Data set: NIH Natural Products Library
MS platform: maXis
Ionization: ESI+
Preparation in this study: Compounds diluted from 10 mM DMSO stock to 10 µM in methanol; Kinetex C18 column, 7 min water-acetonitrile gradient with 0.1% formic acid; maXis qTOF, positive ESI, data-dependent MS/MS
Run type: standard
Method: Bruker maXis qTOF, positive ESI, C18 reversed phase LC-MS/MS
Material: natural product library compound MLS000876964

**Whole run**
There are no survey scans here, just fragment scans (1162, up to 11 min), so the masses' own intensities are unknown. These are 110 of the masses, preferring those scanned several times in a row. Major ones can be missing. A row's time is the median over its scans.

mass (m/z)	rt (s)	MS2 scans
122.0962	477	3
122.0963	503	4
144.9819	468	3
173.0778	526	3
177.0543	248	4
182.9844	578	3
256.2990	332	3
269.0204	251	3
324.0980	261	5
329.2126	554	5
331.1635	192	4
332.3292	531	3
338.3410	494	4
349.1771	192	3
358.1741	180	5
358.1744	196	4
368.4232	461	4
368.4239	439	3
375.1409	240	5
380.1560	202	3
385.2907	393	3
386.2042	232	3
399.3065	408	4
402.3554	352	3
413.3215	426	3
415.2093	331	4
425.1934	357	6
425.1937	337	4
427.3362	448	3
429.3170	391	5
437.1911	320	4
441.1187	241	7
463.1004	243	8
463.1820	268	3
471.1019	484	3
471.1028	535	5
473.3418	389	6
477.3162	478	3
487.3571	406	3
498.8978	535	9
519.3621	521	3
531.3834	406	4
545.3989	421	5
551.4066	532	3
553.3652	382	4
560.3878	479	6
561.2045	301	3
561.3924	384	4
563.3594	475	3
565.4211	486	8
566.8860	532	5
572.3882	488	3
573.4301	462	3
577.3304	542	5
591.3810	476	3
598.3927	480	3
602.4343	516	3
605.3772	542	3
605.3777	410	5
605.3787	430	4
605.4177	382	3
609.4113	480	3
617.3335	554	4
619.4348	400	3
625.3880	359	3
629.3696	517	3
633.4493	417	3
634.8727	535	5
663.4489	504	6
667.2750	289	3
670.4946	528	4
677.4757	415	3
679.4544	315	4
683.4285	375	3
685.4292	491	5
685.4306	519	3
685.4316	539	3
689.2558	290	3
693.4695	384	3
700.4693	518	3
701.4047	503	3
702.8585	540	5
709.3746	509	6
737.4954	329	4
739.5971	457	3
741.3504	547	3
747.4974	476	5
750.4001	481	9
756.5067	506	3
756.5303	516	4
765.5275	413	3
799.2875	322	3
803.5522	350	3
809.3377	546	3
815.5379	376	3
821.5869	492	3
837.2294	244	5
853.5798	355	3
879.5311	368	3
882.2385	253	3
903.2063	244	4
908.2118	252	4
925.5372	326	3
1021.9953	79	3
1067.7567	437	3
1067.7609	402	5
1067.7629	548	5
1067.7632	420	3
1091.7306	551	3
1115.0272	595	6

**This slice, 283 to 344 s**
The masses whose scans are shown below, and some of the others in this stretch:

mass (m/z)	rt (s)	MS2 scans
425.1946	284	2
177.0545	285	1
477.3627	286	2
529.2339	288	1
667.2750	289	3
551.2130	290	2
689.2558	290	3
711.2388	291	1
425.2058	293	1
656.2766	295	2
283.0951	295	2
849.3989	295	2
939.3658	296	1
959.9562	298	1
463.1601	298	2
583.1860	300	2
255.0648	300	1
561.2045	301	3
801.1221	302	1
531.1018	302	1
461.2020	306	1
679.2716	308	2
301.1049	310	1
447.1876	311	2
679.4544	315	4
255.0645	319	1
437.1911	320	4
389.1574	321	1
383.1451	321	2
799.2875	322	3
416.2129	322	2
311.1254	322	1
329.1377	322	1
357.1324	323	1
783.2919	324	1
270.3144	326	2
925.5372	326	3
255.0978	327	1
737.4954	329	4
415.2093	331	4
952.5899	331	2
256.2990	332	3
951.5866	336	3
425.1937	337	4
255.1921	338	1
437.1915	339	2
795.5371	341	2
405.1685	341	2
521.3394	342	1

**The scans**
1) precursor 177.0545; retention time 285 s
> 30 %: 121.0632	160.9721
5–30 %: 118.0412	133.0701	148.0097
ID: The ion is C10H9O3+. Some main peaks are unassigned, so the spectrum may be mixed.

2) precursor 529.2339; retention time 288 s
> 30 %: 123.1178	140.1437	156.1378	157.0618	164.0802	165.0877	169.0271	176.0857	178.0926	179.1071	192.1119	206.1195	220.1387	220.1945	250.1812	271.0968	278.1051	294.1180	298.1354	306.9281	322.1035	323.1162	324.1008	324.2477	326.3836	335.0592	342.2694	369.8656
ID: Small ions: 140.1437 C9H18N+, 123.1178 C9H15+.

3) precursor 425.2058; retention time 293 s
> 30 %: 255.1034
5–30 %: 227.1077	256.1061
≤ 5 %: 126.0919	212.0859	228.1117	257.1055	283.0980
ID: The ion is C24H29N2O5+. Class: Coumarins and derivatives.
Peaks:
  227.1077 = C15H15O2+
  255.1034 = C16H15O3+

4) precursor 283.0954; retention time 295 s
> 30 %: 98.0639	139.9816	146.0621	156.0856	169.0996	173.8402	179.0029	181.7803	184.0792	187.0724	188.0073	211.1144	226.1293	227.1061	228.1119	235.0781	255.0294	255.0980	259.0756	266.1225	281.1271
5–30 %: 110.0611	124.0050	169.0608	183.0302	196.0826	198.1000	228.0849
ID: Tentative composition C17H15O4+. This scan alone may not settle the call. Some main peaks are unassigned, so the spectrum may be mixed.

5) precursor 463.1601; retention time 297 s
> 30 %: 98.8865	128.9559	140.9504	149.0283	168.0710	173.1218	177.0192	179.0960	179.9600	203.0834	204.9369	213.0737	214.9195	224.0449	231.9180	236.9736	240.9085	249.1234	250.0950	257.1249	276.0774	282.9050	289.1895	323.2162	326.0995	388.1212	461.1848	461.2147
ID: Tentative composition C24H28KN2O5+. This ion alone may not settle the call.

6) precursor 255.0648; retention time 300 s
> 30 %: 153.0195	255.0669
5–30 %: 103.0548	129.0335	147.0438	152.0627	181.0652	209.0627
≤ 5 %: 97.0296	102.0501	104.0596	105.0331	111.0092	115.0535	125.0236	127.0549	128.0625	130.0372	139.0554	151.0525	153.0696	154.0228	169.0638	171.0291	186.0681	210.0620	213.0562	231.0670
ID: Tentative: Chrysin (C15H10O4, [M+H]+), O=c1cc(-c2ccccc2)oc2cc(O)cc(O)c12, or a close isomer. Belongs to Phenylpropanoids and polyketides > Flavonoids.
Peaks:
  97.0296 = C5H5O2+
  103.0548 = C8H7+
  105.0331 = C7H5O+
  111.0092 = C5H3O3+
  115.0535 = C9H7+
  125.0236 = C6H5O3+
  129.0335 = C9H5O+
  139.0554 = C11H7+
  147.0438 = C9H7O2+
  153.0195 = C7H5O4+
  153.0696 = C12H9+
  169.0638 = C12H9O+ (loss of C3H2O3)
  181.0652 = C13H9O+ (loss of C2H2O3)
  209.0627 = C14H9O2+ (loss of CH2O2)
  213.0562 = C13H9O3+ (loss of C2H2O)
  255.0669 = C15H11O4+ precursor

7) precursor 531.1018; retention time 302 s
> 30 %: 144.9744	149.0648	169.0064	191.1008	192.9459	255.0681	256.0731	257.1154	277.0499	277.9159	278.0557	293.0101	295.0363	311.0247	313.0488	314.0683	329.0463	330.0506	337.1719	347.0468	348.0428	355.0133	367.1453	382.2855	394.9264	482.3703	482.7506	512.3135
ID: Elutes with scan 6, and together they fit one molecule, C15H10O4, as [M+H]+ there and [2M+Na]+ here. Tentatively Chrysin, O=c1cc(-c2ccccc2)oc2cc(O)cc(O)c12 (C15H10O4, [2M+Na]+). Class: Flavonoids. This ion alone may not settle the call.
Peaks:
  255.0681 = C15H11O4+

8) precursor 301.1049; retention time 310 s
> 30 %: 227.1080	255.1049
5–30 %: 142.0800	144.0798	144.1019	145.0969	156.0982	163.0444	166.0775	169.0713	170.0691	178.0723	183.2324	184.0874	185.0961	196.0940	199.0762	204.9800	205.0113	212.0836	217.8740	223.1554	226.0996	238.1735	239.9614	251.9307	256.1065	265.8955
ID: Ion C17H17O5+, likely [M+H]+ of C17H16O5; structure open.
Candidates for C17H16O5 [M+H]+, with the chance of each:
  Cc1oc2c(C)c3oc(=O)c(CC(=O)O)c(C)c3cc2c1C: 0.38
  Cc1oc2c(c(C)cc3oc(=O)c(CC(=O)O)c(C)c32)c1C: 0.30
  something else: 0.32
Peaks:
  185.0961 = C13H13O+
  199.0762 = C13H11O2+
  227.1080 = C15H15O2+ (loss of C2H2O3)
  255.1049 = C16H15O3+ (loss of CH2O2)

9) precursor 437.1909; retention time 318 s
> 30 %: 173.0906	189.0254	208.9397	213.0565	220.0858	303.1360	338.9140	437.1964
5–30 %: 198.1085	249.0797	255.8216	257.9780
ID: Tentative composition C24H30NaO6+. This scan alone may not settle the call. Some main peaks are unassigned, so the spectrum may be mixed.

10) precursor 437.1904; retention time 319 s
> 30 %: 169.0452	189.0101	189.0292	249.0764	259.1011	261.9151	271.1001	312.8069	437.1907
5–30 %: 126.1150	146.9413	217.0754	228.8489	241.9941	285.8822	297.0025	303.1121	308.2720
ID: Tentative composition C24H30NaO6+. This scan alone may not settle the call. Some main peaks are unassigned, so the spectrum may be mixed.

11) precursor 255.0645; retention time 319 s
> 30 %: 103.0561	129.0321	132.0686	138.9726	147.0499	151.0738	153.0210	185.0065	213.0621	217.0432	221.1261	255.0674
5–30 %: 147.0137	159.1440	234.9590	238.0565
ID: Tentative composition C15H11O4+. Some main peaks are unassigned, so the spectrum may be mixed.

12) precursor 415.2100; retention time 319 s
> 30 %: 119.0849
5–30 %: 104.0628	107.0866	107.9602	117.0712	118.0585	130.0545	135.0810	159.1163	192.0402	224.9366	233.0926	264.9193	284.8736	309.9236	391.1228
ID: Tentative composition C24H31O6+. This scan alone may not settle the call.
Peaks:
  107.0866 = C8H11+
  117.0712 = C9H9+
  119.0849 = C9H11+
  135.0810 = C9H11O+
  159.1163 = C12H15+

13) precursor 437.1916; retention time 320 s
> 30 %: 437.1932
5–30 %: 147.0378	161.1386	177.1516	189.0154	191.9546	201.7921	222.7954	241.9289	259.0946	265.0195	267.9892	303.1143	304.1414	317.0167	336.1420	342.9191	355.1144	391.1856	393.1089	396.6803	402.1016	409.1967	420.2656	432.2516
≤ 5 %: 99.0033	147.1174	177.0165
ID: Tentative composition C24H30NaO6+. This scan alone may not settle the call.

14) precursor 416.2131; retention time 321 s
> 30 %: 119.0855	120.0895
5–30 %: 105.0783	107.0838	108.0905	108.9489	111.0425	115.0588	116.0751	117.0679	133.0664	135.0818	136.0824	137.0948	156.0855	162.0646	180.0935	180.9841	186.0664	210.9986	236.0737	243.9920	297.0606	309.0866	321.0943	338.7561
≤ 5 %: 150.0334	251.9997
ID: Tentative composition C22H32NaO6+. What was isolated is the M+1 isotope of that ion.

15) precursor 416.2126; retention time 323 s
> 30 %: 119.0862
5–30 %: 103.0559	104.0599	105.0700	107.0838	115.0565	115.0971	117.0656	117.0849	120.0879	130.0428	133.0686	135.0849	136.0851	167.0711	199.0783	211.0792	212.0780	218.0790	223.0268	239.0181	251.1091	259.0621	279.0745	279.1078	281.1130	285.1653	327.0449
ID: Tentative composition C22H32NaO6+. What was isolated is the M+1 isotope of that ion.

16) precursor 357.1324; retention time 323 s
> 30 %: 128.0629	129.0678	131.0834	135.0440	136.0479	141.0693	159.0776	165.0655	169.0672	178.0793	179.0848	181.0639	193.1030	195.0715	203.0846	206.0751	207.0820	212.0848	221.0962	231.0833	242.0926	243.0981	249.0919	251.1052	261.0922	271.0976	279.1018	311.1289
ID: Tentative composition C20H21O6+.
Peaks:
  135.0440 = C8H7O2+
  141.0693 = C11H9+
  169.0672 = C12H9O+
  179.0848 = C14H11+
  181.0639 = C13H9O+
  193.1030 = C15H13+
  203.0846 = C16H11+
  207.0820 = C15H11O+
  221.0962 = C16H13O+
  231.0833 = C17H11O+
  249.0919 = C17H13O2+
  251.1052 = C17H15O2+
  261.0922 = C18H13O2+
  271.0976 = C16H15O4+ (loss of C4H6O2)
  279.1018 = C18H15O3+ (loss of C2H6O3)
  311.1289 = C19H19O4+ (loss of CH2O2)

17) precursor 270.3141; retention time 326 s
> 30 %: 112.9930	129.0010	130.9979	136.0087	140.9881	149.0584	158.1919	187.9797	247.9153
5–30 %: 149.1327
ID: The ion is C18H40N+. This scan alone may not settle the call. Some main peaks are unassigned, so the spectrum may be mixed.

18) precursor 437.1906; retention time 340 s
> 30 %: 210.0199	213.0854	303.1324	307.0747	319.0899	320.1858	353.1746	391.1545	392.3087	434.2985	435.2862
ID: Tentative composition C24H30NaO6+. This ion alone may not settle the call. Some main peaks are unassigned, so the spectrum may be mixed.

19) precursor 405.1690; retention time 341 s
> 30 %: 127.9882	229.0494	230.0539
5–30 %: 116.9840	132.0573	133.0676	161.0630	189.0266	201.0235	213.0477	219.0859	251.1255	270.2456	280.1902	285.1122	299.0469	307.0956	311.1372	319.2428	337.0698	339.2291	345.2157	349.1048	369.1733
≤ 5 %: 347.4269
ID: Tentative composition C25H25O5+. This scan alone may not settle the call. Some main peaks are unassigned, so the spectrum may be mixed.

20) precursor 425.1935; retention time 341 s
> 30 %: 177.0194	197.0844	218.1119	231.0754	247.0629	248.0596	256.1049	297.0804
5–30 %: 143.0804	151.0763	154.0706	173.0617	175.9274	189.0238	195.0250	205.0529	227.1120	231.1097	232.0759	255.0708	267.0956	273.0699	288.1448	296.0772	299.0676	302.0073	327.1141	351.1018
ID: Tentative composition C25H29O6+. This scan alone may not settle the call. Some main peaks are unassigned, so the spectrum may be mixed.

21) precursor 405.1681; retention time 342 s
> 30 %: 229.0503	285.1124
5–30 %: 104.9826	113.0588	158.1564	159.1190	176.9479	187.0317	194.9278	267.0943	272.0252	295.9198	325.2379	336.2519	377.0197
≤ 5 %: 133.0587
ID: Tentatively osajin, CC(C)=CCc1c2c(c3occ(-c4ccc(O)cc4)c(=O)c3c1O)C=CC(C)(C)O2 or a related isomer (C25H24O5, [M+H]+). This scan alone may not settle the call.
Candidates for C25H24O5 [M+H]+, with the chance of each:
  osajin, CC(C)=CCc1c2c(c3occ(-c4ccc(O)cc4)c(=O)c3c1O)C=CC(C)(C)O2: 0.16
  Warangalone, CC(C)=CCc1c2c(c(O)c3c(=O)c(-c4ccc(O)cc4)coc13)C=CC(C)(C)O2: 0.03
  something else: 0.81
Peaks:
  104.9826 = C2HO5+
  113.0588 = C6H9O2+
  159.1190 = C12H15+
  229.0503 = C13H9O4+
  285.1124 = C17H17O4+

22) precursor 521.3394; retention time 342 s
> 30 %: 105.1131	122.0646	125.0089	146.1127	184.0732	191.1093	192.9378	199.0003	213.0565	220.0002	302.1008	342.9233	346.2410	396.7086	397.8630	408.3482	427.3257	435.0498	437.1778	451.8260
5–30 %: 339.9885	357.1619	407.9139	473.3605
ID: Tentative composition C26H51NO7P+. What was isolated is the M+1 isotope of that ion.

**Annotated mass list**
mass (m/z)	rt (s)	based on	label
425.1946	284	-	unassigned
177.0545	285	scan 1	probably C10H9O3+ (the spectrum may be mixed)
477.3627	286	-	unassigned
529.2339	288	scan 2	unassigned
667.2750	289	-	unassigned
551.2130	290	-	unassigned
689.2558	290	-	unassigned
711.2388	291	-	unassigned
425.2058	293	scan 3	C24H29N2O5+
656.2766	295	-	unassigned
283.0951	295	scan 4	tentatively C17H15O4+ (the spectrum may be mixed)
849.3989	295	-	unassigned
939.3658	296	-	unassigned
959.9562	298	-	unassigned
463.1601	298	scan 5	tentatively C24H28KN2O5+
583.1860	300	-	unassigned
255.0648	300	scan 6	tentatively Chrysin or an isomer, C15H10O4 [M+H]+
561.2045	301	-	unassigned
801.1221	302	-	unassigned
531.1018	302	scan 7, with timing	probably [2M+Na]+ of the molecule that gives 255.0648 (tentatively Chrysin or an isomer)
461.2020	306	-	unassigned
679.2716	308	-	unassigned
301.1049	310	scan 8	probably C17H16O5 [M+H]+
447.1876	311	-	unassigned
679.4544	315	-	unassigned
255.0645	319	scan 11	tentatively C15H11O4+ (the spectrum may be mixed)
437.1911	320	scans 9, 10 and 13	tentatively C24H30NaO6+ (the spectrum may be mixed)
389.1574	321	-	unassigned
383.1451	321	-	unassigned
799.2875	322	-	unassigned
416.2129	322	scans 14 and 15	perhaps an isotope peak of C22H32NaO6+
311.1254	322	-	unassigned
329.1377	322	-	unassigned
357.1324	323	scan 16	tentatively C20H21O6+
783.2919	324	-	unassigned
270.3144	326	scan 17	probably C18H40N+ (the spectrum may be mixed)
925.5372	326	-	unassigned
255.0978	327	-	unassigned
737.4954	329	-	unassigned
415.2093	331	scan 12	tentatively C24H31O6+
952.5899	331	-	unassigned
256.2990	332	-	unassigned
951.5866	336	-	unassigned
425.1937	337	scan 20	tentatively C25H29O6+ (the spectrum may be mixed)
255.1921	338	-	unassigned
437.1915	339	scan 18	tentatively C24H30NaO6+ (the spectrum may be mixed)
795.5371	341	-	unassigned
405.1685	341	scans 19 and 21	tentatively osajin or an isomer, C25H24O5 [M+H]+
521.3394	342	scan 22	perhaps an isotope peak of C26H51NO7P+

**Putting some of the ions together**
- At 300 s, 2 masses probably come from one molecule, tentatively Chrysin or an isomer (C15H10O4): 255.0648 [M+H]+ and 531.1018 [2M+Na]+.